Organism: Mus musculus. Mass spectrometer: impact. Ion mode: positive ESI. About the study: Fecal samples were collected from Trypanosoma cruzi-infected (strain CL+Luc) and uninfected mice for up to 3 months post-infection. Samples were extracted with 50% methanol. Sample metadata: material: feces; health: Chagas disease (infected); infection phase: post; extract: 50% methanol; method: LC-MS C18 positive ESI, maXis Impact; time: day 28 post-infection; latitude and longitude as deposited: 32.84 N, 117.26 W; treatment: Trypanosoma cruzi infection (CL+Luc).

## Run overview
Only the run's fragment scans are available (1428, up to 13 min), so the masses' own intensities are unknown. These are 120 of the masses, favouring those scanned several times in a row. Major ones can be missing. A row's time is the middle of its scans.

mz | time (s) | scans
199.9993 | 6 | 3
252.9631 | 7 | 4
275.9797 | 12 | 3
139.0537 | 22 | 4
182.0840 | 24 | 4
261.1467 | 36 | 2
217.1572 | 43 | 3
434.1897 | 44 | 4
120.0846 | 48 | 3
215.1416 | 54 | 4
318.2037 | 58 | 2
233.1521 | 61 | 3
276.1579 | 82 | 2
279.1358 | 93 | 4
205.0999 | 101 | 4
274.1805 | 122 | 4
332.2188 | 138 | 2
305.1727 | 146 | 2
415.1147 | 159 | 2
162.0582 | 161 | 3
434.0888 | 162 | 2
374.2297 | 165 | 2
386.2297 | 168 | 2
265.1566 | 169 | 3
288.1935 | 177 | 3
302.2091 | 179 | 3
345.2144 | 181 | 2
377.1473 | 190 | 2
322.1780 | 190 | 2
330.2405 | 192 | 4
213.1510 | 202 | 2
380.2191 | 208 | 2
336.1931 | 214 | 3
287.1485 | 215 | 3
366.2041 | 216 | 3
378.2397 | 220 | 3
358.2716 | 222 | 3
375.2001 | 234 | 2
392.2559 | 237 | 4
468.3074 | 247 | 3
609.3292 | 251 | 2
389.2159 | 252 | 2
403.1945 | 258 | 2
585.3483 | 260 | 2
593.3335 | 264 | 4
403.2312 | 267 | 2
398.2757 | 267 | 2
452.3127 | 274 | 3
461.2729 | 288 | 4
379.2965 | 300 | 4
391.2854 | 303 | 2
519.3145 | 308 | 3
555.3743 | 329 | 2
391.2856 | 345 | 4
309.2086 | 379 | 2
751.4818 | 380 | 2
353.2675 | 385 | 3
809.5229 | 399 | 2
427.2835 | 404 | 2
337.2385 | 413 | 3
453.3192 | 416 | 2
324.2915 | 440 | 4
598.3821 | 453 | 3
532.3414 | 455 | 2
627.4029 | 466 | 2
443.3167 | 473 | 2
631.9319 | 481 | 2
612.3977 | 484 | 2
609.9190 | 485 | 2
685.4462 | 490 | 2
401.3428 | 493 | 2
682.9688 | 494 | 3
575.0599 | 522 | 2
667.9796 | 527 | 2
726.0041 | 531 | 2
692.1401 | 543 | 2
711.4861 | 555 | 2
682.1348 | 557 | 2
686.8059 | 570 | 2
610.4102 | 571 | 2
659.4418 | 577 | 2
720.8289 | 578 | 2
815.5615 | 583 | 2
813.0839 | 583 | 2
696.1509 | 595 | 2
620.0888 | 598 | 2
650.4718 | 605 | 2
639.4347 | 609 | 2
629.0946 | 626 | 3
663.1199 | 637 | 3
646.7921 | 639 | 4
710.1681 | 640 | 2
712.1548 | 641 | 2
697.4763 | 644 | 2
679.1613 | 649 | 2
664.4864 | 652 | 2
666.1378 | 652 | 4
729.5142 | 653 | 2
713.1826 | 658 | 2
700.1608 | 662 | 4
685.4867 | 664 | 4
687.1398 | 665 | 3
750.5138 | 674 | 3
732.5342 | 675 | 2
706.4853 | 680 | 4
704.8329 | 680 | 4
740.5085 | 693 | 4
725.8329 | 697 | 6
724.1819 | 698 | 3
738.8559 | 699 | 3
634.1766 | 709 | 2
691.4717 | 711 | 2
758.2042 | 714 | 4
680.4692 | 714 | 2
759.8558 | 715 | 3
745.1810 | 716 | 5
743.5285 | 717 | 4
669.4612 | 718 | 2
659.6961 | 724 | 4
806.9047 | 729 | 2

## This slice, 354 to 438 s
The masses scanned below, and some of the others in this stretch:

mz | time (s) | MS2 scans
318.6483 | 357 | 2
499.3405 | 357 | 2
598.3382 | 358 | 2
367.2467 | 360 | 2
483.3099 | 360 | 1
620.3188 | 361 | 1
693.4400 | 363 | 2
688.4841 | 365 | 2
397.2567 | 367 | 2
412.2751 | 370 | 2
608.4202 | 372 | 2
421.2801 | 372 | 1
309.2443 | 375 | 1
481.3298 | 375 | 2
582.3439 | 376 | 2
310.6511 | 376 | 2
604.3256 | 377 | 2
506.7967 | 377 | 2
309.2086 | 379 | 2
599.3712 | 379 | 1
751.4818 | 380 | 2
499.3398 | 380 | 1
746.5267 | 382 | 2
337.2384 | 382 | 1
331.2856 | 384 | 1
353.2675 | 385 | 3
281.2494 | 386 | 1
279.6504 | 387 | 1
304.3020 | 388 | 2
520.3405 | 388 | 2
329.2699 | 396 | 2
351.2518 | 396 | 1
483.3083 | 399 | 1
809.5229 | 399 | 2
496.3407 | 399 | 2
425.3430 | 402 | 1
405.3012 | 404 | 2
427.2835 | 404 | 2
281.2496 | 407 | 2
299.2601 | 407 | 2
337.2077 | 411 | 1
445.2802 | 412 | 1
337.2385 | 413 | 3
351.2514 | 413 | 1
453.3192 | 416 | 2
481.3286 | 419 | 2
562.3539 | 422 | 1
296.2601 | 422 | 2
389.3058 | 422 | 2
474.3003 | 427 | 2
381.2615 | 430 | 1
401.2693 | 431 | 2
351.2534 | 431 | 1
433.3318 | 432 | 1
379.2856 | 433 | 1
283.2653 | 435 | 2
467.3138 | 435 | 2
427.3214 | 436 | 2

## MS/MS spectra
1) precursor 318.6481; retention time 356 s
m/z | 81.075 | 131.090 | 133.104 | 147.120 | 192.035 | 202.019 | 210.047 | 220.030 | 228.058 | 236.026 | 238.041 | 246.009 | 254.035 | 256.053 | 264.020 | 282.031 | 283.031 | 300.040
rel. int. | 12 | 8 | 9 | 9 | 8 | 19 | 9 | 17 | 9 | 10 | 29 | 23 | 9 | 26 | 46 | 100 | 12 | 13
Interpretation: Formula: undetermined. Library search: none.

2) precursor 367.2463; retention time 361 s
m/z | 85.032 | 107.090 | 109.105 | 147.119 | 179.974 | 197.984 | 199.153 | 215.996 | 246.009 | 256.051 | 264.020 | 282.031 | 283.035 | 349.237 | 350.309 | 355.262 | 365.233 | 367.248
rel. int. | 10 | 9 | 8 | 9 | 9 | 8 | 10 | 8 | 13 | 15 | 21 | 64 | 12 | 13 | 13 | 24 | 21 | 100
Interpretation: Precursor loses H2O to 349.237. Formula: undetermined. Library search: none.

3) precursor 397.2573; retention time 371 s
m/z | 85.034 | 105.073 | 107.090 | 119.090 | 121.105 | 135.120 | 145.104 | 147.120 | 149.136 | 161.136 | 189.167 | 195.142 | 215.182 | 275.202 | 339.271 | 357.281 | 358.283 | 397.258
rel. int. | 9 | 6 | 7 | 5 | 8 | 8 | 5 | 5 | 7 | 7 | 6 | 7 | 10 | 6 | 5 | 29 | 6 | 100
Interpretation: Formula: undetermined. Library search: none.

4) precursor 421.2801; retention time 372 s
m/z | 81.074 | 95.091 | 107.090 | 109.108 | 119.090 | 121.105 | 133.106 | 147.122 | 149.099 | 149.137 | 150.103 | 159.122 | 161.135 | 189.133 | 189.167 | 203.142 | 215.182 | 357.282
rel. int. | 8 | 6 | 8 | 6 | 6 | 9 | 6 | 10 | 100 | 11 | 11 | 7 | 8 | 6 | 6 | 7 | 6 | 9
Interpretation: Formula: undetermined. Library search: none.

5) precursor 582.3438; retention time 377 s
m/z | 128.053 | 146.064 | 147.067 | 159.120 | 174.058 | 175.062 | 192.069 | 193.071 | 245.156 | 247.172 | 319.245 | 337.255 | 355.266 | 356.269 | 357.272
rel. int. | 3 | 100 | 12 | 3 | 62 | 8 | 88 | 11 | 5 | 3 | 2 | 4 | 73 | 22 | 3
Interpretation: Composition C34H48NO7+; not identified further. This scan alone may not settle the call.

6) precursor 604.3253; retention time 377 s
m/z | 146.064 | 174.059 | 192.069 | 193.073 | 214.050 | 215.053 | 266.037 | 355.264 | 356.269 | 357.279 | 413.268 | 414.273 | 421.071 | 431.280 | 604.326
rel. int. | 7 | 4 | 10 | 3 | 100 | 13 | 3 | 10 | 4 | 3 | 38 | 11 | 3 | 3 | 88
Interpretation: Tentative composition C34H47NNaO7+.
Chance of each structure for C34H47NO7 [M+Na]+: CC(CCC(=O)O)C1CCC2C3C(O)CC4CC(OC(=O)CC5C(=O)Nc6ccccc65)CCC4(C)C3CC(O)C12C (in silico): 0.23; not listed: 0.77
Peak formulas, by exact mass: 604.326 C34H47NNaO7+ (precursor); 413.268 C24H38NaO4+; 214.050 C10H9NNaO3+; 192.069 C10H10NO3+

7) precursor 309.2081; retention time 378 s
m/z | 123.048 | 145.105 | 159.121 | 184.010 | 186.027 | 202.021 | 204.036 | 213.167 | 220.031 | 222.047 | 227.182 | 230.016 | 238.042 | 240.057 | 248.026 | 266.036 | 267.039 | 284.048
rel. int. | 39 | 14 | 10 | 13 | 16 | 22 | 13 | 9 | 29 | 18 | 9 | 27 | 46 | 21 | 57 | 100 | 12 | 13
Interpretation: Formula: undetermined. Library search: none.

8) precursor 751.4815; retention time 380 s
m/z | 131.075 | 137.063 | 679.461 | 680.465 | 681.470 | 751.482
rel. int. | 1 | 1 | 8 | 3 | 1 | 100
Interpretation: Tentative composition C36H72NaO14+. Another ion of the same compound would help confirm this.

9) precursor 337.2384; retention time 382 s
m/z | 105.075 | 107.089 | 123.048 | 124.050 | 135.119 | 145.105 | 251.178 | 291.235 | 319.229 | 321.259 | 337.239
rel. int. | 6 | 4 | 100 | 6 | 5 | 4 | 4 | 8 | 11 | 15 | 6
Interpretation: Tentative composition C20H33O4+. This scan alone may not settle the call. Much of the strong signal is not assigned to this ion.

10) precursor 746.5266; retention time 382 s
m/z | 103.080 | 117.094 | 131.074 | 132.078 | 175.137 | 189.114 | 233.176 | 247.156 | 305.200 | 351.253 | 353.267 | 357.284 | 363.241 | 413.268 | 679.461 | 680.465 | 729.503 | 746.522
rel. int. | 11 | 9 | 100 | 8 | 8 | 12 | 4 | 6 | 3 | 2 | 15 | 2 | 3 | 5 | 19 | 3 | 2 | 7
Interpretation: Tentative composition C36H76NO14+. Likely class: Organooxygen compounds.
Peak formulas, by exact mass: 247.156 C12H23O5+; 233.176 C12H25O4+; 189.114 C9H17O4+

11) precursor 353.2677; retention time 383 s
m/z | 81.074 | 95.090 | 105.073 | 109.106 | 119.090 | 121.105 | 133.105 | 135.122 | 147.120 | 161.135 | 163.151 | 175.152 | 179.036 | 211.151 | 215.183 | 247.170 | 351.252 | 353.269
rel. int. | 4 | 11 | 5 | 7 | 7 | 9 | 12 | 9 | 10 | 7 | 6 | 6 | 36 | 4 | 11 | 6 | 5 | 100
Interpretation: Formula: undetermined. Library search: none.

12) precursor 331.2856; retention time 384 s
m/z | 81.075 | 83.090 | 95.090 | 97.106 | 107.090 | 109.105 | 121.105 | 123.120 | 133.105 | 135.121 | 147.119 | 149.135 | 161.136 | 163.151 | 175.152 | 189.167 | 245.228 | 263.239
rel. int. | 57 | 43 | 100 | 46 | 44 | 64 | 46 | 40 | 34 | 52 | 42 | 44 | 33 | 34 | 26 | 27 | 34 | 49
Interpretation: Composition C19H39O4+; not identified further. Much of the strong signal is not assigned to this ion.

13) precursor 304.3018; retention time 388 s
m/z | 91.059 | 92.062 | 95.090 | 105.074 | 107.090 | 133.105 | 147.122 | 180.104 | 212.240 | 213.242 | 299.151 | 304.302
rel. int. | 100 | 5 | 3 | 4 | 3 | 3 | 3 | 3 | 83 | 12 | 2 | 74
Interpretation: Composition C21H38N+; not identified further. This scan alone may not settle the call.

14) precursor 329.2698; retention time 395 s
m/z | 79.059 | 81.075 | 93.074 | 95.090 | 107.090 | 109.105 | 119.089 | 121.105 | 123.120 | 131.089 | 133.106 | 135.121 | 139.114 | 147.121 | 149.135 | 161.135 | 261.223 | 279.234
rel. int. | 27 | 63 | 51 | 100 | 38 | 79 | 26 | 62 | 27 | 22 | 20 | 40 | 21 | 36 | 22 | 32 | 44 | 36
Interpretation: Composition C19H37O4+; not identified further. Much of the strong signal is not assigned to this ion.

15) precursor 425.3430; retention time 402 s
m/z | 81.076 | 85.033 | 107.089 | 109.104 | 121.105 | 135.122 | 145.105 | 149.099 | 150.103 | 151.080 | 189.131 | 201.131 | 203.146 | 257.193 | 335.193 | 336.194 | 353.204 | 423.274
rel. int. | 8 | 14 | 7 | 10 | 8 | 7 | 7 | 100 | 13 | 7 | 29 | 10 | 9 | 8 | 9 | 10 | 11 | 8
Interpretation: Tentative composition C29H45O2+. Much of the strong signal is not assigned to this ion.

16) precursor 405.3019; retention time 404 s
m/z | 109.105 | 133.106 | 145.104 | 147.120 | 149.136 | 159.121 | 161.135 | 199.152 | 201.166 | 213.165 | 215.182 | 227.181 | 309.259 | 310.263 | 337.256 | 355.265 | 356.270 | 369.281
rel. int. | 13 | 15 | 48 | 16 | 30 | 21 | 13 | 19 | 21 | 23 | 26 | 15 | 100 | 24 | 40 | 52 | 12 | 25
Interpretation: C25H40O4, seen as [M+H]+. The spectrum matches methyl (3alpha)-3-hydroxy-12-oxocholan-24-oate, COC(=O)CCC(C)C1CCC2C3CCC4CC(O)CCC4(C)C3CC(=O)C12C (MSI level 2). Class: Steroids and steroid derivatives.
Peak formulas, by exact mass: 369.281 C25H37O2+ loss of 2 H2O; 355.265 C24H35O2+; 337.256 C24H33O+; 309.259 C23H33+; 227.181 C17H23+; 215.182 C16H23+; 213.165 C16H21+; 201.166 C15H21+; 161.135 C12H17+

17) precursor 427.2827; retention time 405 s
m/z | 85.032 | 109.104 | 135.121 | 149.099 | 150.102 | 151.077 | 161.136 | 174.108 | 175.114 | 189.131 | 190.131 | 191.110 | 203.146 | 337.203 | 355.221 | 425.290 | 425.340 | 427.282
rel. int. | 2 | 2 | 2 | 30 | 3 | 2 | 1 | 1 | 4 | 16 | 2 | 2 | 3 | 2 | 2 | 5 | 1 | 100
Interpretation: Elutes with scan 16, and the two masses fit one molecule, C25H40O4, as [M+H]+ there and [M+Na]+ here. That would make the ion C25H40NaO4+.

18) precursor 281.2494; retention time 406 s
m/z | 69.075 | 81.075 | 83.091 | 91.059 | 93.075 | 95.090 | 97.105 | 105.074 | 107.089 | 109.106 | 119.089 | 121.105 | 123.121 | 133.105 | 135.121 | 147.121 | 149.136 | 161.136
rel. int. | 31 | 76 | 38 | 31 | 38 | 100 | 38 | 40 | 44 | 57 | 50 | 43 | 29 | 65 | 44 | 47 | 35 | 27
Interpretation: Composition C18H33O2+; not identified further. Much of the strong signal is not assigned to this ion.

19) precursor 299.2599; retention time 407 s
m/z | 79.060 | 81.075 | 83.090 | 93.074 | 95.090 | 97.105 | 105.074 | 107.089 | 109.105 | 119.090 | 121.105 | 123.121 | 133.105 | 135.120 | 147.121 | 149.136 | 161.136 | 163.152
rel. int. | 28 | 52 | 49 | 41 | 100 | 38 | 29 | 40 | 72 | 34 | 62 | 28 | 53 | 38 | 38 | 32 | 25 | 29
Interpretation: Composition C18H35O3+; not identified further. This scan alone may not settle the call. Much of the strong signal is not assigned to this ion.

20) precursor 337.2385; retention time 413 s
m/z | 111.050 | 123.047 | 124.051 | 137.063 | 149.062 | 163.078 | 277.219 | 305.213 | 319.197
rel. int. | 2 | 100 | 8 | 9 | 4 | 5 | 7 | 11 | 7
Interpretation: Tentative composition C20H33O4+. Much of the strong signal is not assigned to this ion.

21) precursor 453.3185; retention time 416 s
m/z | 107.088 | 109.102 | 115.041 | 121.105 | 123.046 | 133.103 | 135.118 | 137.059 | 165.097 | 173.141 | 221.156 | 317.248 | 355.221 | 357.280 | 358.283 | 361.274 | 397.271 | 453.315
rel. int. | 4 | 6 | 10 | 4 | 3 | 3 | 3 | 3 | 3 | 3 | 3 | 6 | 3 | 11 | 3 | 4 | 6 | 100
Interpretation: Formula: undetermined. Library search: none.

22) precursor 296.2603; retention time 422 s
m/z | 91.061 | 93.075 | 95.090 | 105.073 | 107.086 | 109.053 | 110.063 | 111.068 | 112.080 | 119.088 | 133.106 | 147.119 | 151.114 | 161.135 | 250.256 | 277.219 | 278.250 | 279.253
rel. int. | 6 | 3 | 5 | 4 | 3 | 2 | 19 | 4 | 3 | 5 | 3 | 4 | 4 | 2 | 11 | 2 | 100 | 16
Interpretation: Tentative composition C18H34NO2+.
Peak formulas, by exact mass: 278.250 C18H32NO+ loss of H2O; 250.256 C17H32N+ loss of CH2O2; 151.114 C10H15O+

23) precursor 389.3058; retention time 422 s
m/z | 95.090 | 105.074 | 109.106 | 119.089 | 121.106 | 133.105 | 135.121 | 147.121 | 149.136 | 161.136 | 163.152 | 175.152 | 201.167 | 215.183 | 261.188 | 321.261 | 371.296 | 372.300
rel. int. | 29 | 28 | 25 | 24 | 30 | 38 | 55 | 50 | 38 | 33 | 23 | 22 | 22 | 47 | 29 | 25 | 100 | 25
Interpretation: Composition C25H41O3+; not identified further. This scan alone may not settle the call. Much of the strong signal is not assigned to this ion.

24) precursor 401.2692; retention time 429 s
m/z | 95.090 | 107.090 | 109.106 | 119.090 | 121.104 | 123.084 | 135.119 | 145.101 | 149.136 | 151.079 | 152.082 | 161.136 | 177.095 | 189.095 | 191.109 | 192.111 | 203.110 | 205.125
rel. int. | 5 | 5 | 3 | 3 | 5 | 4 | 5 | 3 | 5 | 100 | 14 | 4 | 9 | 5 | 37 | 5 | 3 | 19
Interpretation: Tentative composition C23H38NaO4+. Another ion of the same compound would help confirm this. Much of the strong signal is not assigned to this ion.

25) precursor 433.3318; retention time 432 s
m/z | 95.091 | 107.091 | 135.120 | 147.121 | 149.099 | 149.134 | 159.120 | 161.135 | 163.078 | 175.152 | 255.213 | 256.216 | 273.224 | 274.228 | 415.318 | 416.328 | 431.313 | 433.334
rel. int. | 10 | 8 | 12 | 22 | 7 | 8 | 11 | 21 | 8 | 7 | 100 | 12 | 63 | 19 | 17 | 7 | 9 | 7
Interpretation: Tentative composition C27H45O4+. This scan alone may not settle the call.
Chance of each structure for C27H44O4 [M+H]+: CC1COC(C2(O)OC3CC4C5CCC6CC(O)CCC6(C)C5CCC4(C)C3C2C)C1: 0.17; CC1COC2(OC3CC4C5CCC6CC(O)CCC6(C)C5CCC4(C)C3C2C)C(O)C1: 0.04; Barbourgenin, CC1C2C(CC3C4CCC5CC(O)CCC5(C)C4CCC32C)OC12CCC(CO)CO2: 0.04; not listed: 0.75
Peak formulas, by exact mass: 433.334 C27H45O4+ (precursor); 273.224 C19H29O+; 255.213 C19H27+; 163.078 C10H11O2+; 149.134 C11H17+; 149.099 C10H13O+

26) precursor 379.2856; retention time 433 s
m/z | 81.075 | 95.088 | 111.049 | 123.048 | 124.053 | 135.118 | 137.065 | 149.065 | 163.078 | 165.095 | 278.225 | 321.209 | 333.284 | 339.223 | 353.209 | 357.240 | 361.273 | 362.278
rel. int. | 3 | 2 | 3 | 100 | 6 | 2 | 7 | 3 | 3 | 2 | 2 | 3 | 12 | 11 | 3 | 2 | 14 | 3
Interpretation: Ion C23H39O4+, likely [M+H]+ of C23H38O4; structure open. Much of the strong signal is not assigned to this ion.

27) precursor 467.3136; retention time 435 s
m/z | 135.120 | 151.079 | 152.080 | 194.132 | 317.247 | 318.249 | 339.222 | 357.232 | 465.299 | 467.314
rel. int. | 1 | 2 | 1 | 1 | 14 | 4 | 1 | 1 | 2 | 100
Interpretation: Tentative composition C28H44NaO4+. This scan alone may not settle the call.
Peak formulas, by exact mass: 467.314 C28H44NaO4+ (precursor); 317.247 C19H34NaO2+

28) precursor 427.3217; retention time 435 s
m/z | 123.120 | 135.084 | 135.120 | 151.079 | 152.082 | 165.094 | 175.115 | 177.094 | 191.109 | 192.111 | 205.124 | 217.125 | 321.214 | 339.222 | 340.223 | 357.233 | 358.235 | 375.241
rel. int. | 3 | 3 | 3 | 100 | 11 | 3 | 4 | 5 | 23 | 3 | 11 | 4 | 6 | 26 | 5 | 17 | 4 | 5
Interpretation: Ion C28H43O3+, likely [M+H]+ of C28H42O3; structure open. Much of the strong signal is not assigned to this ion.

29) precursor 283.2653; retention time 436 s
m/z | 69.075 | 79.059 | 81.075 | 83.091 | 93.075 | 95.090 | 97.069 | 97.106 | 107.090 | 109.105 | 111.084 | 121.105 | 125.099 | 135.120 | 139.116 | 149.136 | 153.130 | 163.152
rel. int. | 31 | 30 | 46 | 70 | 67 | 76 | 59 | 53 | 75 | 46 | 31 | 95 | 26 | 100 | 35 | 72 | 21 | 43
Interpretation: Tentative composition C18H35O2+. This scan alone may not settle the call. Much of the strong signal is not assigned to this ion.

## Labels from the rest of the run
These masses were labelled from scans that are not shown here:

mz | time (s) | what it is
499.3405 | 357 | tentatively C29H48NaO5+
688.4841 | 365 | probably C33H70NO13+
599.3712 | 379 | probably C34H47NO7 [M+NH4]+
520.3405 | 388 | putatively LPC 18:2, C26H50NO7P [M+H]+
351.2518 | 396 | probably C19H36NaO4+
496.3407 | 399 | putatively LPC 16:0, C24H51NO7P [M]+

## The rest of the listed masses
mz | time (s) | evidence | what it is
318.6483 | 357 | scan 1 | unassigned
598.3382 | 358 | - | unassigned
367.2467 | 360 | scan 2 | unassigned
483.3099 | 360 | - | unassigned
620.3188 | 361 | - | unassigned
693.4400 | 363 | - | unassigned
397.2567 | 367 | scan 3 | unassigned
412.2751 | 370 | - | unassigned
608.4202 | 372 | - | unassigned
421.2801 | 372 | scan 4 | unassigned
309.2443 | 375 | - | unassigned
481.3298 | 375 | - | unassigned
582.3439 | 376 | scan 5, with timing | probably [M+H]+ of the molecule that gives 599.3712 (C34H47NO7)
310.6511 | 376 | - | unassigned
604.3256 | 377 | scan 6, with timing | probably [M+Na]+ of the molecule that gives 599.3712 (C34H47NO7)
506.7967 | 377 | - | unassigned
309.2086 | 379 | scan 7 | unassigned
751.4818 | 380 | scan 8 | tentatively C36H72NaO14+
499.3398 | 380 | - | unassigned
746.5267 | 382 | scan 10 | tentatively C36H76NO14+
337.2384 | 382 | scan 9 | tentatively C20H33O4+ (the spectrum may be mixed)
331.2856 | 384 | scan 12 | probably C19H39O4+ (the spectrum may be mixed)
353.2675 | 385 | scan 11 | unassigned
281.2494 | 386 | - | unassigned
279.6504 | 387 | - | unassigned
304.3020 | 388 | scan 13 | probably C21H38N+
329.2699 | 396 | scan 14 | probably C19H37O4+ (the spectrum may be mixed)
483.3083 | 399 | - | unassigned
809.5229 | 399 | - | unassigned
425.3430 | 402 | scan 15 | tentatively C29H45O2+ (the spectrum may be mixed)
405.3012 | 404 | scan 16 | putatively methyl (3alpha)-3-hydroxy-12-oxocholan-24-oate, C25H40O4 [M+H]+
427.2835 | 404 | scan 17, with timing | probably [M+Na]+ of the molecule that gives 405.3012 (C25H40O4)
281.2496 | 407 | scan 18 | probably C18H33O2+ (the spectrum may be mixed)
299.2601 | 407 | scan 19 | probably C18H35O3+ (the spectrum may be mixed)
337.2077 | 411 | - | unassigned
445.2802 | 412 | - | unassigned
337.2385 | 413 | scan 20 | tentatively C20H33O4+ (the spectrum may be mixed)
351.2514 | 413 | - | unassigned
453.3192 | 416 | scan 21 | unassigned
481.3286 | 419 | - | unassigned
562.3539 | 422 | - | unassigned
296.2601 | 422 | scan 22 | tentatively C18H34NO2+
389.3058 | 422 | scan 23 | probably C25H41O3+ (the spectrum may be mixed)
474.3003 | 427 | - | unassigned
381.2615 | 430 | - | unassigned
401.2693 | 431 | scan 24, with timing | probably [M+Na]+ of the molecule that gives 379.2856 (C23H38O4)
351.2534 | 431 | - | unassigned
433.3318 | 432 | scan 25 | tentatively C27H45O4+
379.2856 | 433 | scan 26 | probably C23H38O4 [M+H]+ (the spectrum may be mixed)
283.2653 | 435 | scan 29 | tentatively C18H35O2+ (the spectrum may be mixed)
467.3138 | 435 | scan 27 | tentatively C28H44NaO4+
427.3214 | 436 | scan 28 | probably C28H42O3 [M+H]+ (the spectrum may be mixed)

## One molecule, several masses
- At 379 s, 3 masses probably come from one molecule, C34H47NO7: 599.3712 [M+NH4]+, 582.3439 [M+H]+ and 604.3256 [M+Na]+.
- At 404 s, 2 masses probably come from one molecule, putatively methyl (3alpha)-3-hydroxy-12-oxocholan-24-oate (C25H40O4): 405.3012 [M+H]+ and 427.2835 [M+Na]+.
- At 433 s, 2 masses probably come from one molecule, C23H38O4: 379.2856 [M+H]+ and 401.2693 [M+Na]+.